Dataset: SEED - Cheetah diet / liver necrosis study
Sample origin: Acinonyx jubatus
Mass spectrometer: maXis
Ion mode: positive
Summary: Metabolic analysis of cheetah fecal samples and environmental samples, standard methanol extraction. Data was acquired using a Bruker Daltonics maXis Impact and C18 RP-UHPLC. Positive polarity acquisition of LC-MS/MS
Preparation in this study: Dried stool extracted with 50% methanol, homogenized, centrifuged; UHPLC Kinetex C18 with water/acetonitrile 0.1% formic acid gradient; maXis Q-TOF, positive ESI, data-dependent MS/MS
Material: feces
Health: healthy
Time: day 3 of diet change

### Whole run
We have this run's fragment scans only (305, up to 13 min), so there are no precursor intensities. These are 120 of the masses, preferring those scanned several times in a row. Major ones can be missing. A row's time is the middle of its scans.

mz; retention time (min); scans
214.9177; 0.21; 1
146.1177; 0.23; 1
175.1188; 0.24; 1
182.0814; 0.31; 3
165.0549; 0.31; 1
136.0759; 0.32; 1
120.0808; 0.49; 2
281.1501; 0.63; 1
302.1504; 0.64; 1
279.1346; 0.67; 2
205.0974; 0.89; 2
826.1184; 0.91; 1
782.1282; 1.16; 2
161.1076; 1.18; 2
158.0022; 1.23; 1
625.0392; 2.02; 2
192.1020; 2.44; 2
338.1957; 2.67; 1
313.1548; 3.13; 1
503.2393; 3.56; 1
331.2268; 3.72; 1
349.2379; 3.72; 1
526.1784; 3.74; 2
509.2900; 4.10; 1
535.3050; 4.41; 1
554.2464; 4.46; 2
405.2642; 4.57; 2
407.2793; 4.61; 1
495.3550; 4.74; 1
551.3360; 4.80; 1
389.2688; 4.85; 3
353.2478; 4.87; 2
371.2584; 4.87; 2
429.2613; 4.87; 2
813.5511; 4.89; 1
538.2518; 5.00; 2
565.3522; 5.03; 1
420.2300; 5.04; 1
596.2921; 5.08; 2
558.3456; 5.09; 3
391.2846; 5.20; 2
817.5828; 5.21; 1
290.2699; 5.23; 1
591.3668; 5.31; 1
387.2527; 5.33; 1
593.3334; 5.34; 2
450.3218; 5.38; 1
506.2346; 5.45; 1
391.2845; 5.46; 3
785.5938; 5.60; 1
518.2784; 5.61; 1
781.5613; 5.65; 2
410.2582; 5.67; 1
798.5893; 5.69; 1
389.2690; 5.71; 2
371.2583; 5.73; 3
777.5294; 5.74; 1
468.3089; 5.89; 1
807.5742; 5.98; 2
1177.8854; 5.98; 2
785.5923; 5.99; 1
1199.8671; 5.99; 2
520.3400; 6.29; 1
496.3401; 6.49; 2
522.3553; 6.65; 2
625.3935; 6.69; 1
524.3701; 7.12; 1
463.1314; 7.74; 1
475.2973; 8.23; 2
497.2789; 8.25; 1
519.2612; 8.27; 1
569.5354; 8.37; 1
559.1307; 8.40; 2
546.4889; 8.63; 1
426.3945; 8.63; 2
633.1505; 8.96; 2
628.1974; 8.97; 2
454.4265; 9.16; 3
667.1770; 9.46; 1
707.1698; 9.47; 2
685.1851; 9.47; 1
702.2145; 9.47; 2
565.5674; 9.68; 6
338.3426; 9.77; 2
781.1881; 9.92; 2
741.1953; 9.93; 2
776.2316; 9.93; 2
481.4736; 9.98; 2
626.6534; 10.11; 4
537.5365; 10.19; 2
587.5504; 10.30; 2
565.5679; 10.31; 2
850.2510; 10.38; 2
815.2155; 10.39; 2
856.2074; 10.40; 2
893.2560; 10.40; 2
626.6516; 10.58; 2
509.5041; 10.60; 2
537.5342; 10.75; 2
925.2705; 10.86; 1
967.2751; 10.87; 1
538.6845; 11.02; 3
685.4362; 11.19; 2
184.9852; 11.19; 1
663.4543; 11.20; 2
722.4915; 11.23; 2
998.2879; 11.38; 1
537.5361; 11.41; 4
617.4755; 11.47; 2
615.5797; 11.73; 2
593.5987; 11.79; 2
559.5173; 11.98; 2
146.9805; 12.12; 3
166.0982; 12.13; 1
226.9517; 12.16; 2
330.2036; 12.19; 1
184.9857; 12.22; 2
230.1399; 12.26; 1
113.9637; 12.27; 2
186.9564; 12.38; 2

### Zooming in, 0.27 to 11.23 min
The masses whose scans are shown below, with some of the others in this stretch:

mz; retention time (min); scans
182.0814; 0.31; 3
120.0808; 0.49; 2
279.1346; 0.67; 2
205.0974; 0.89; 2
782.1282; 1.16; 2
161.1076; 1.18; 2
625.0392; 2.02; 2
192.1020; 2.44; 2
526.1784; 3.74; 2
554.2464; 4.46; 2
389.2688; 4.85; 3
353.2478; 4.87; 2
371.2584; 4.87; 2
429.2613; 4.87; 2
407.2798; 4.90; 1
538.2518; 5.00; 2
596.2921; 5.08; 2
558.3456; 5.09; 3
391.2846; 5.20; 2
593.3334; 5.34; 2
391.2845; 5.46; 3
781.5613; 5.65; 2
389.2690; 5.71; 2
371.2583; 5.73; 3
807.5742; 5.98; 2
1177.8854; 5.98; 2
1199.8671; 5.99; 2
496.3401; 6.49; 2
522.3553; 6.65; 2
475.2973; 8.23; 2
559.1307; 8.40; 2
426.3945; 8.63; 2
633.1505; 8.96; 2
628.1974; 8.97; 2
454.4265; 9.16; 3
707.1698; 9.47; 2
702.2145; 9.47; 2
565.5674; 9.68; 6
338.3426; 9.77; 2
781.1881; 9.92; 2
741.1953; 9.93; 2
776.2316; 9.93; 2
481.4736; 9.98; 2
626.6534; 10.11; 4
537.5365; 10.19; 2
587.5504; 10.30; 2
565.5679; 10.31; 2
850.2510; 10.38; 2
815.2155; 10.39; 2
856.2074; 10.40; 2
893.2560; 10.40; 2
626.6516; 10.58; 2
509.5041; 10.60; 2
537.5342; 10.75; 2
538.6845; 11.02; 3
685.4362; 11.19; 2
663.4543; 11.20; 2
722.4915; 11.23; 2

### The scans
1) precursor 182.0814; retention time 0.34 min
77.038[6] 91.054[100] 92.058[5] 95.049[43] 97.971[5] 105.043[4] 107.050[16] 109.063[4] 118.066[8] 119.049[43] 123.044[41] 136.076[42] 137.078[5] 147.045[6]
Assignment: [M+H]+ of Tyrosine (C9H11NO3); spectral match. NC(Cc1ccc(O)cc1)C(=O)O.
Peak assignments:
  77.038 C6H5+ phenyl
  91.054 C7H7+ benzyl/tropylium
  95.049 C6H7O+ (C3H5NO2 lost)
  107.050 C7H7O+ hydroxybenzyl
  118.066 C8H8N+ (CH2O2 + H2O lost)
  119.049 C8H7O+ (CH5NO2 lost)
  123.044 C7H7O2+ (C2H5NO lost)
  136.076 C8H10NO+ tyrosine immonium

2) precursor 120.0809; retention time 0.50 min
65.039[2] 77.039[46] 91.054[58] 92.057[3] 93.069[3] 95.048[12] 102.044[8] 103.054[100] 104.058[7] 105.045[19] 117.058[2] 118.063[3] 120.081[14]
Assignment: Composition C8H10N+; not identified further.
Peak assignments:
  77.039 C6H5+ (C2H5N lost)
  91.054 C7H7+ (CH3N lost)
  103.054 C8H7+ (NH3 lost)
  120.081 C8H10N+ precursor

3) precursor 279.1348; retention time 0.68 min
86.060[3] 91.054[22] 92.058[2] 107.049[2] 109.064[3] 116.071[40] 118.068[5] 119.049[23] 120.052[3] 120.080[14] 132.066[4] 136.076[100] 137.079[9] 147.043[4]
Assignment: C14H18N2O4, [M+H]+: tyrosyl-proline or an isomer (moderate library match). NC(Cc1ccc(O)cc1)C(=O)N1CCCC1C(=O)O.
Peak assignments:
  91.054 C7H7+
  116.071 C5H10NO2+
  119.049 C8H7O+
  136.076 C8H10NO+

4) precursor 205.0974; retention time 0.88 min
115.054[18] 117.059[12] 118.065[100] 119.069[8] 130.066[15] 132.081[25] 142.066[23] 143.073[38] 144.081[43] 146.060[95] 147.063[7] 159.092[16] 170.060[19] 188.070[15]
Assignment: [M+H]+ of Tryptophan (C11H12N2O2); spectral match. NC(Cc1c[nH]c2ccccc12)C(=O)O.
Peak assignments:
  115.054 C9H7+ (C2H6N2O2 lost)
  118.065 C8H8N+ (C3H5NO2 lost)
  130.066 C9H8N+ indolylmethyl (quinolinium)
  132.081 C9H10N+ (C2H3NO2 lost)
  142.066 C10H8N+ (CH5NO2 lost)
  143.073 C10H9N+•
  144.081 C10H10N+ (CH3NO2 lost)
  146.060 C9H8NO+ (C2H5NO lost)
  159.092 C10H11N2+ tryptophan immonium
  170.060 C11H8NO+ (H2O + NH3 lost)
  188.070 C11H10NO2+ (NH3 lost)

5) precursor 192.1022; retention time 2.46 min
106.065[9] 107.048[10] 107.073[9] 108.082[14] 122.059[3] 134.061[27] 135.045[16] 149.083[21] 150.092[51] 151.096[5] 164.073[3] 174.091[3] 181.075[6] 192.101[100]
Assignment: Composition C11H14NO2+; not identified further.
Peak assignments:
  106.065 C7H8N+ (C4H6O2 lost)
  107.073 C7H9N+•
  134.061 C8H8NO+ (C3H6O lost)
  135.045 C8H7O2+ (C3H7N lost)
  149.083 C9H11NO+•
  150.092 C9H12NO+ (C2H2O lost)
  174.091 C11H12NO+ (H2O lost)
  192.101 C11H14NO2+ precursor

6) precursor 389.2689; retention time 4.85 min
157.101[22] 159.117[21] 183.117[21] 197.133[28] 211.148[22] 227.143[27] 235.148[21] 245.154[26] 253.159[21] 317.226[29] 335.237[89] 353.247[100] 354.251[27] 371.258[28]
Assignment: Composition C24H37O4+; not identified further.
Peak assignments:
  157.101 C12H13+
  159.117 C12H15+
  183.117 C14H15+
  197.133 C15H17+
  211.148 C16H19+
  227.143 C16H19O+
  245.154 C16H21O2+
  317.226 C24H29+
  335.237 C24H31O+ (3 H2O lost)
  353.247 C24H33O2+ (2 H2O lost)
  371.258 C24H35O3+ (H2O lost)

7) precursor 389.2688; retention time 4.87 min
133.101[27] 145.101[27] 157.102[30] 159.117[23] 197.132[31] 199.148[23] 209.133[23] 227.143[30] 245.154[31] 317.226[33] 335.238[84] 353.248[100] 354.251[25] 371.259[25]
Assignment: Composition C24H37O4+; not identified further.
Peak assignments:
  133.101 C10H13+
  145.101 C11H13+
  157.102 C12H13+
  159.117 C12H15+
  197.132 C15H17+
  199.148 C15H19+
  209.133 C16H17+
  227.143 C16H19O+
  245.154 C16H21O2+
  317.226 C24H29+
  335.238 C24H31O+ (3 H2O lost)
  353.248 C24H33O2+ (2 H2O lost)
  371.259 C24H35O3+ (H2O lost)

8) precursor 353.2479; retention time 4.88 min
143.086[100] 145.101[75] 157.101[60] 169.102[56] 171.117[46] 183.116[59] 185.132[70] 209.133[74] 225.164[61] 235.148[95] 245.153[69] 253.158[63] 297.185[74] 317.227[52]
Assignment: Composition C24H33O2+; not identified further. May be an in-source fragment.
Peak assignments:
  143.086 C11H11+
  145.101 C11H13+
  157.101 C12H13+
  169.102 C13H13+
  171.117 C13H15+
  183.116 C14H15+
  185.132 C14H17+
  209.133 C16H17+
  225.164 C17H21+
  235.148 C18H19+
  245.153 C16H21O2+
  253.158 C18H21O+
  297.185 C20H25O2+ (C4H8 lost)
  317.227 C24H29+ (2 H2O lost)

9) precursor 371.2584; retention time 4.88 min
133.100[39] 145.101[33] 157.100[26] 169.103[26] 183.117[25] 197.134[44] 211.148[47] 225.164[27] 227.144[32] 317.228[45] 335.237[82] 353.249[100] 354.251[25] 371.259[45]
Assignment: Composition C24H35O3+; not identified further. Likely class: Steroids and steroid derivatives. May be an in-source fragment.
Peak assignments:
  133.100 C10H13+
  145.101 C11H13+
  183.117 C14H15+
  211.148 C16H19+
  225.164 C17H21+
  227.144 C16H19O+
  335.237 C24H31O+ (2 H2O lost)
  353.249 C24H33O2+ (H2O lost)
  371.259 C24H35O3+ precursor

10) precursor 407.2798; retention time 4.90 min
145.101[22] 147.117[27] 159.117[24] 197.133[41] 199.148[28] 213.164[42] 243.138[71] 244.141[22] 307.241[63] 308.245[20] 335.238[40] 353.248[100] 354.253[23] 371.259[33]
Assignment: Putatively 3-alpha-7-beta-12-keto (C24H38O5, [M+H]+): CC(CCC(=O)O)C1CCC2C3C(O)CC4CC(O)CCC4(C)C3CC(=O)C12C.
Peak assignments:
  145.101 C11H13+
  147.117 C11H15+
  159.117 C12H15+
  197.133 C15H17+
  199.148 C15H19+
  213.164 C16H21+
  335.238 C24H31O+
  353.248 C24H33O2+ (3 H2O lost)
  371.259 C24H35O3+ (2 H2O lost)

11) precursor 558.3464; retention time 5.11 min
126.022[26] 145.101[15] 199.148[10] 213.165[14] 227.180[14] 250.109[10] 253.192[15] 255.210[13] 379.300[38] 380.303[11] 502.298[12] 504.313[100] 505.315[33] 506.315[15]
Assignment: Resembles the [M+H]+ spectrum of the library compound (CC(CCC(O)C(C)C(=O)NCCS(=O)(=O)O)C1CCC2C3C(O)CC4CC(O)CCC4(C)C3CC(O)C12C, m/z 574.3408); the precursor differs by -O. Likely C29H51NO7S, observed as [M+H]+. The formula is firmer than the structure.
Peak assignments:
  126.022 C2H8NO3S+
  145.101 C11H13+
  199.148 C15H19+
  213.165 C16H21+
  227.180 C17H23+
  379.300 C27H39O+
  504.313 C29H46NO4S+ (3 H2O lost)

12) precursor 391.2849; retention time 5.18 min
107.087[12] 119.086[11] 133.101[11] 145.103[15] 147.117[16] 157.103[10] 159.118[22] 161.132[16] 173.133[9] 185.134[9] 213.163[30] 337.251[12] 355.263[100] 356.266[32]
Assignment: C24H39O4+; most likely C24H40O5 as [M+H-H2O]+. No structure assigned.
Peak assignments:
  107.087 C8H11+
  119.086 C9H11+
  133.101 C10H13+
  147.117 C11H15+
  159.118 C12H15+
  161.132 C12H17+
  173.133 C13H17+
  185.134 C14H17+
  355.263 C24H35O2+ (2 H2O lost)
Ranked candidates:
  16% 3alpha,12alpha-Dihydroxy-5beta-chol-8-en-24-oic Acid, CC(CCC(=O)O)C1CCC2C3=C(CC(O)C21C)C1(C)CCC(O)CC1CC3 as [M+H]+
  10% cholic acid, CC(CCC(=O)O)C1CCC2C3C(O)CC4CC(O)CCC4(C)C3CC(O)C12C as [M+H-H2O]+
  3% avicholic acid, CC(CCC(=O)O)C1C(O)CC2C3C(O)CC4CC(O)CCC4(C)C3CCC21C as [M+H-H2O]+
  71% none of these

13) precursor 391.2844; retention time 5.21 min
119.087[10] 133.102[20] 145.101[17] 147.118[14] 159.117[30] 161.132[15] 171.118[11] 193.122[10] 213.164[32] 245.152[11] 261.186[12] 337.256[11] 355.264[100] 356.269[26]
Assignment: Putatively cholic acid (C24H40O5, [M+H-H2O]+): OC1CC2C(C(O)CC3CC(O)CCC32C)C2CCC(C(C)CCC(=O)O)C12C The spectrum does not separate it from CC(CCC(=O)O)C1CCC2(O)C3C(O)CC4CC(O)CCC4(C)C3CCC12C.
Peak assignments:
  133.102 C10H13+
  145.101 C11H13+
  147.118 C11H15+
  159.117 C12H15+
  161.132 C12H17+
  171.118 C13H15+
  193.122 C12H17O2+
  213.164 C16H21+
  355.264 C24H35O2+ (2 H2O lost)

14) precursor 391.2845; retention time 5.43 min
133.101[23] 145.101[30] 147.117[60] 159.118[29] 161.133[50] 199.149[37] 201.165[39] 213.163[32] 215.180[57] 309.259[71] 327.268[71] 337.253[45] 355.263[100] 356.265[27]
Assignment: 12-Ketolithocholic acid, C24H38O4, [M+H]+, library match (level 2). SMILES CC(CCC(=O)O)C1CCC2C3CCC4CC(O)CCC4(C)C3CC(=O)C12C.
Peak assignments:
  133.101 C10H13+
  145.101 C11H13+
  147.117 C11H15+
  159.118 C12H15+
  161.133 C12H17+
  199.149 C15H19+
  201.165 C15H21+
  213.163 C16H21+
  215.180 C16H23+
  309.259 C23H33+
  327.268 C23H35O+ (CH2O2 + H2O lost)
  337.253 C24H33O+ (3 H2O lost)
  355.263 C24H35O2+ (2 H2O lost)

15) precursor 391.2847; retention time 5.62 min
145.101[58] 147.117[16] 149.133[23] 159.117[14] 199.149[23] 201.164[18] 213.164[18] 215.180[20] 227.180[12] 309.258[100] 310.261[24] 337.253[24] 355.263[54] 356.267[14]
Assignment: Putatively 12-Ketolithocholic acid (C24H38O4, [M+H]+): CC(CCC(=O)O)C1CCC2C3CCC4CC(O)CCC4(C)C3CC(=O)C12C Stereochemistry is not determined.
Peak assignments:
  145.101 C11H13+
  147.117 C11H15+
  149.133 C11H17+
  159.117 C12H15+
  199.149 C15H19+
  201.164 C15H21+
  213.164 C16H21+
  215.180 C16H23+
  227.180 C17H23+
  309.258 C23H33+
  337.253 C24H33O+ (3 H2O lost)
  355.263 C24H35O2+ (2 H2O lost)

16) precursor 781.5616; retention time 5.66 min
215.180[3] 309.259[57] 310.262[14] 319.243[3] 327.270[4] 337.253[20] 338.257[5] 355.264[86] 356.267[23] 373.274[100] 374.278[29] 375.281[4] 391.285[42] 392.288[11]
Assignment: Composition C48H77O8+; not identified further.
Peak assignments:
  309.259 C23H33+
  337.253 C24H33O+
  355.264 C24H35O2+
  373.274 C24H37O3+
  391.285 C24H39O4+

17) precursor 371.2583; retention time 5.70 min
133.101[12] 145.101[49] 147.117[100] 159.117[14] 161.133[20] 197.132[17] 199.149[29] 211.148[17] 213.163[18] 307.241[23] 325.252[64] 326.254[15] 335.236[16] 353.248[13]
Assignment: Composition C24H35O3+; not identified further.
Peak assignments:
  133.101 C10H13+
  145.101 C11H13+
  147.117 C11H15+
  159.117 C12H15+
  161.133 C12H17+
  197.132 C15H17+
  199.149 C15H19+
  211.148 C16H19+
  213.163 C16H21+
  307.241 C23H31+ (CH2O2 + H2O lost)
  325.252 C23H33O+ (CH2O2 lost)
  335.236 C24H31O+ (2 H2O lost)
  353.248 C24H33O2+ (H2O lost)

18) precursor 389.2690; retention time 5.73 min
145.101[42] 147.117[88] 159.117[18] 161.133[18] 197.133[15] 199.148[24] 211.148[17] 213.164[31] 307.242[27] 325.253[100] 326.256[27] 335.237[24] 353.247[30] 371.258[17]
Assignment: Composition C24H37O4+; not identified further. Likely class: Steroids and steroid derivatives.
Peak assignments:
  145.101 C11H13+
  147.117 C11H15+
  159.117 C12H15+
  161.133 C12H17+
  197.133 C15H17+
  199.148 C15H19+
  211.148 C16H19+
  213.164 C16H21+
  307.242 C23H31+
  325.253 C23H33O+ (CH2O2 + H2O lost)
  335.237 C24H31O+ (3 H2O lost)
  353.247 C24H33O2+ (2 H2O lost)
  371.258 C24H35O3+ (H2O lost)

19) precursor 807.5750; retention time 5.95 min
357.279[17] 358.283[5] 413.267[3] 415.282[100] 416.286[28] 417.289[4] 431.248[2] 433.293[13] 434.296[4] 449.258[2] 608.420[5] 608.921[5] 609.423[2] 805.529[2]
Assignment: Composition C48H80NaO8+; not identified further. Likely class: Steroids and steroid derivatives.
Peak assignments:
  357.279 C24H37O2+
  415.282 C24H40NaO4+
  433.293 C24H42NaO5+

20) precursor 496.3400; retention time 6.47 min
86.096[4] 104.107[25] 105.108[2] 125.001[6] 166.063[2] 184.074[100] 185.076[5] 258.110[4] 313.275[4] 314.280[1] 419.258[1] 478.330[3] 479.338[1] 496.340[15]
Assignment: Fragments are those of a lysophosphatidylcholine. Mass fits LPC 16:0, C24H50NO7P, as [M+H]+. The spectrum gives chain length, not branching or attachment site.
Peak assignments:
  86.096 C5H12N+
  104.107 C5H14NO+
  125.001 C2H6O4P+
  184.074 C5H15NO4P+
  496.340 C24H51NO7P+ precursor

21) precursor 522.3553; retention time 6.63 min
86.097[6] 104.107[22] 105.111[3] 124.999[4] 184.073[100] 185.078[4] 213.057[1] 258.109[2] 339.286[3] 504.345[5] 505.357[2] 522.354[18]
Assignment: lysophosphatidylcholine; LPC 18:1; C26H52NO7P; [M+H]+. The chain is known only by its carbons and double bonds.
Peak assignments:
  86.097 C5H12N+
  104.107 C5H14NO+
  184.073 C5H15NO4P+
  504.345 C26H51NO6P+ (H2O lost)
  522.354 C26H53NO7P+ precursor

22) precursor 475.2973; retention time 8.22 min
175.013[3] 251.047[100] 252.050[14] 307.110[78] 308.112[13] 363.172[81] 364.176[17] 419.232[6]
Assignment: C28H44O4P+; most likely C28H43O4P as [M+H]+. No structure assigned.
Peak assignments:
  251.047 C12H12O4P+
  307.110 C16H20O4P+
  363.172 C20H28O4P+

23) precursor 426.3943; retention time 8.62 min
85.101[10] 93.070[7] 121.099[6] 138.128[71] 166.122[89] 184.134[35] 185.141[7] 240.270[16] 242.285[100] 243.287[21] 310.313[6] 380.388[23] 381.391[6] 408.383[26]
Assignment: C26H52NO3+; most likely C26H51NO3 as [M+H]+. No structure assigned. Likely class: Fatty Acyls.
Peak assignments:
  85.101 C6H13+
  93.070 C7H9+
  138.128 C9H16N+
  166.122 C10H16NO+
  184.134 C10H18NO2+
  242.285 C16H36N+
  380.388 C25H50NO+ (CH2O2 lost)
  408.383 C26H50NO2+ (H2O lost)
Ranked candidates for C26H51NO3 [M+H]+:
  18% CCCCCCCCCCCCCCCCNC(=O)CCCCCCCCC(=O)O (in silico)
  82% none of these

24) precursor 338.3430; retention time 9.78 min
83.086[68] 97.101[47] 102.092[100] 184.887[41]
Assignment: Composition C22H44NO+; not identified further.
Peak assignments:
  83.086 C6H11+
  97.101 C7H13+
  102.092 C5H12NO+

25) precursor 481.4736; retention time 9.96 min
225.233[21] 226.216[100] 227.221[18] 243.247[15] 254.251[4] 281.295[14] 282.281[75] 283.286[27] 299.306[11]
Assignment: C30H61N2O2+; most likely C30H60N2O2 as [M+H]+. No structure assigned.
Peak assignments:
  225.233 C14H29N2+
  226.216 C14H28NO+
  281.295 C18H37N2+
  299.306 C18H39N2O+
Ranked candidates for C30H60N2O2 [M+H]+:
  18% CCCCCCCCCCCCCCCC(=O)NCCNC(=O)CCCCCCCCCCC (in silico)
  82% none of these

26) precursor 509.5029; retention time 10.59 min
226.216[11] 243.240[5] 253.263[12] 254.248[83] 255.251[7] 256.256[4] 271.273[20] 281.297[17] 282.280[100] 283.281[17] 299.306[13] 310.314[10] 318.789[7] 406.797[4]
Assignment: C32H65N2O2+; most likely C32H64N2O2 as [M+H]+. No structure assigned. Likely class: Fatty Acyls.
Peak assignments:
  226.216 C14H28NO+
  253.263 C16H33N2+
  254.248 C16H32NO+
  282.280 C18H36NO+
  299.306 C18H39N2O+
Ranked candidates for C32H64N2O2 [M+H]+:
  50% N-[2-(tetradecanoylamino)ethyl]hexadecanamide, CCCCCCCCCCCCCCCC(=O)NCCNC(=O)CCCCCCCCCCCCC
  50% none of these

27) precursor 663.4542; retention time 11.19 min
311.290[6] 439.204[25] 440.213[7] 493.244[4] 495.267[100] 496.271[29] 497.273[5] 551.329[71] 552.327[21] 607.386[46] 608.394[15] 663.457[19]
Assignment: Putatively Tris(2,4-di-tert-butylphenyl)phosphate (C42H63O4P, [M+H]+): CC(C)(C)c1cc(C(C)(C)C)ccc1OP(=O)(Oc1ccc(C(C)(C)C)cc1C(C)(C)C)Oc1ccc(C(C)(C)C)cc1C(C)(C)C.
Peak assignments:
  439.204 C26H32O4P+
  495.267 C30H40O4P+
  551.329 C34H48O4P+
  663.457 C42H64O4P+ precursor

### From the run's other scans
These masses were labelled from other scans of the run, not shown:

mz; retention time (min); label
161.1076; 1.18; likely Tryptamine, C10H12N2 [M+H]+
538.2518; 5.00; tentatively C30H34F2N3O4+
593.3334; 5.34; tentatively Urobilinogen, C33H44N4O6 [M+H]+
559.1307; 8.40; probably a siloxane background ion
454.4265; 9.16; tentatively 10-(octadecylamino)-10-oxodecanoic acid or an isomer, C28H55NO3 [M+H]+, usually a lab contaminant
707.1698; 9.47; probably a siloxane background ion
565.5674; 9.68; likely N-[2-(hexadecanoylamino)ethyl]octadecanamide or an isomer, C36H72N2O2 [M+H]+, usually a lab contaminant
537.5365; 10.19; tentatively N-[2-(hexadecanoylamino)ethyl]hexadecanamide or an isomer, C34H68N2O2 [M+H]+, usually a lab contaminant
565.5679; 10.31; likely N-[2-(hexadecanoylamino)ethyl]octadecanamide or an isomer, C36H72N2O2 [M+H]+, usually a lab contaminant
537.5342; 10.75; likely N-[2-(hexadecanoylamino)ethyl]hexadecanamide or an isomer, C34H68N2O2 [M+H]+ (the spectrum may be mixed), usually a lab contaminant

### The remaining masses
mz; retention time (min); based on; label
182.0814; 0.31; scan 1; putatively Tyrosine, C9H11NO3 [M+H]+
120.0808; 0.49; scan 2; C8H10N+
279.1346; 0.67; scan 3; tentatively tyrosyl-proline or an isomer, C14H18N2O4 [M+H]+
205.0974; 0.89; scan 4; putatively Tryptophan, C11H12N2O2 [M+H]+
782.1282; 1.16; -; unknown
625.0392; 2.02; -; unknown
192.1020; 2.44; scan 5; C11H14NO2+
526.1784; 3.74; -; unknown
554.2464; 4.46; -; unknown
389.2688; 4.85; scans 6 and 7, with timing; probably [M+H-H2O]+ of the molecule that gives 407.2798 (putatively 3-alpha-7-beta-12-keto)
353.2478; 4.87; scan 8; C24H33O2+
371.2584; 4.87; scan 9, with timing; probably [M+H-2H2O]+ of the molecule that gives 407.2798 (putatively 3-alpha-7-beta-12-keto)
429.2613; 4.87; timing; probably [M+Na]+ of the molecule that gives 407.2798 (putatively 3-alpha-7-beta-12-keto)
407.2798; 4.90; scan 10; putatively 3-alpha-7-beta-12-keto, C24H38O5 [M+H]+
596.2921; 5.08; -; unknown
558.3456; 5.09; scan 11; probably C29H51NO7S [M+H]+
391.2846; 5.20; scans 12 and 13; putatively cholic acid or an isomer, C24H40O5 [M+H-H2O]+
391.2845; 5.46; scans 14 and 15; putatively 12-Ketolithocholic acid, C24H38O4 [M+H]+
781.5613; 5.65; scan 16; C48H77O8+
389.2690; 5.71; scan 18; C24H37O4+
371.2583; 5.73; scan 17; C24H35O3+
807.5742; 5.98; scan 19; C48H80NaO8+
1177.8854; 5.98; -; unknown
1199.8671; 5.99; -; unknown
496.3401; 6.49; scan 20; LPC 16:0, C24H50NO7P [M+H]+
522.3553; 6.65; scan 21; LPC 18:1, C26H52NO7P [M+H]+
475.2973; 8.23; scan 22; probably C28H43O4P [M+H]+
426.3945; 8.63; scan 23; probably C26H51NO3 [M+H]+
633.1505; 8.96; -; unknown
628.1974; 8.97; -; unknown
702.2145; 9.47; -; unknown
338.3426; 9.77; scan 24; C22H44NO+
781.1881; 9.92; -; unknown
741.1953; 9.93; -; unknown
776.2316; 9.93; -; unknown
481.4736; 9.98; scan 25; probably C30H60N2O2 [M+H]+
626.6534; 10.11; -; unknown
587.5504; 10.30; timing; probably [M+Na]+ of the molecule that gives 565.5679 (likely N-[2-(hexadecanoylamino)ethyl]octadecanamide or an isomer), usually a lab contaminant
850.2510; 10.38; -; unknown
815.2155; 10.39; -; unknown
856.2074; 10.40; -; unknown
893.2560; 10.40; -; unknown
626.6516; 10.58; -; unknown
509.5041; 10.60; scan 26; probably C32H64N2O2 [M+H]+
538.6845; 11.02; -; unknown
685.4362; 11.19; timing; probably [M+Na]+ of the molecule that gives 663.4543 (putatively Tris(2,4-di-tert-butylphenyl)phosphate), usually a lab contaminant
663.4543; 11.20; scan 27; putatively Tris(2,4-di-tert-butylphenyl)phosphate, C42H63O4P [M+H]+, usually a lab contaminant
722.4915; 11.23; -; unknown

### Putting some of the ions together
- At 4.90 min, 4 masses probably come from one molecule, putatively 3-alpha-7-beta-12-keto (C24H38O5): 407.2798 [M+H]+, 429.2613 [M+Na]+, 389.2688 [M+H-H2O]+ and 371.2584 [M+H-2H2O]+.
- At 10.31 min, 2 masses probably come from one molecule, likely N-[2-(hexadecanoylamino)ethyl]octadecanamide or an isomer (C36H72N2O2), usually a lab contaminant: 565.5679 [M+H]+ and 587.5504 [M+Na]+.
- At 11.20 min, 2 masses probably come from one molecule, putatively Tris(2,4-di-tert-butylphenyl)phosphate (C42H63O4P), usually a lab contaminant: 663.4543 [M+H]+ and 685.4362 [M+Na]+.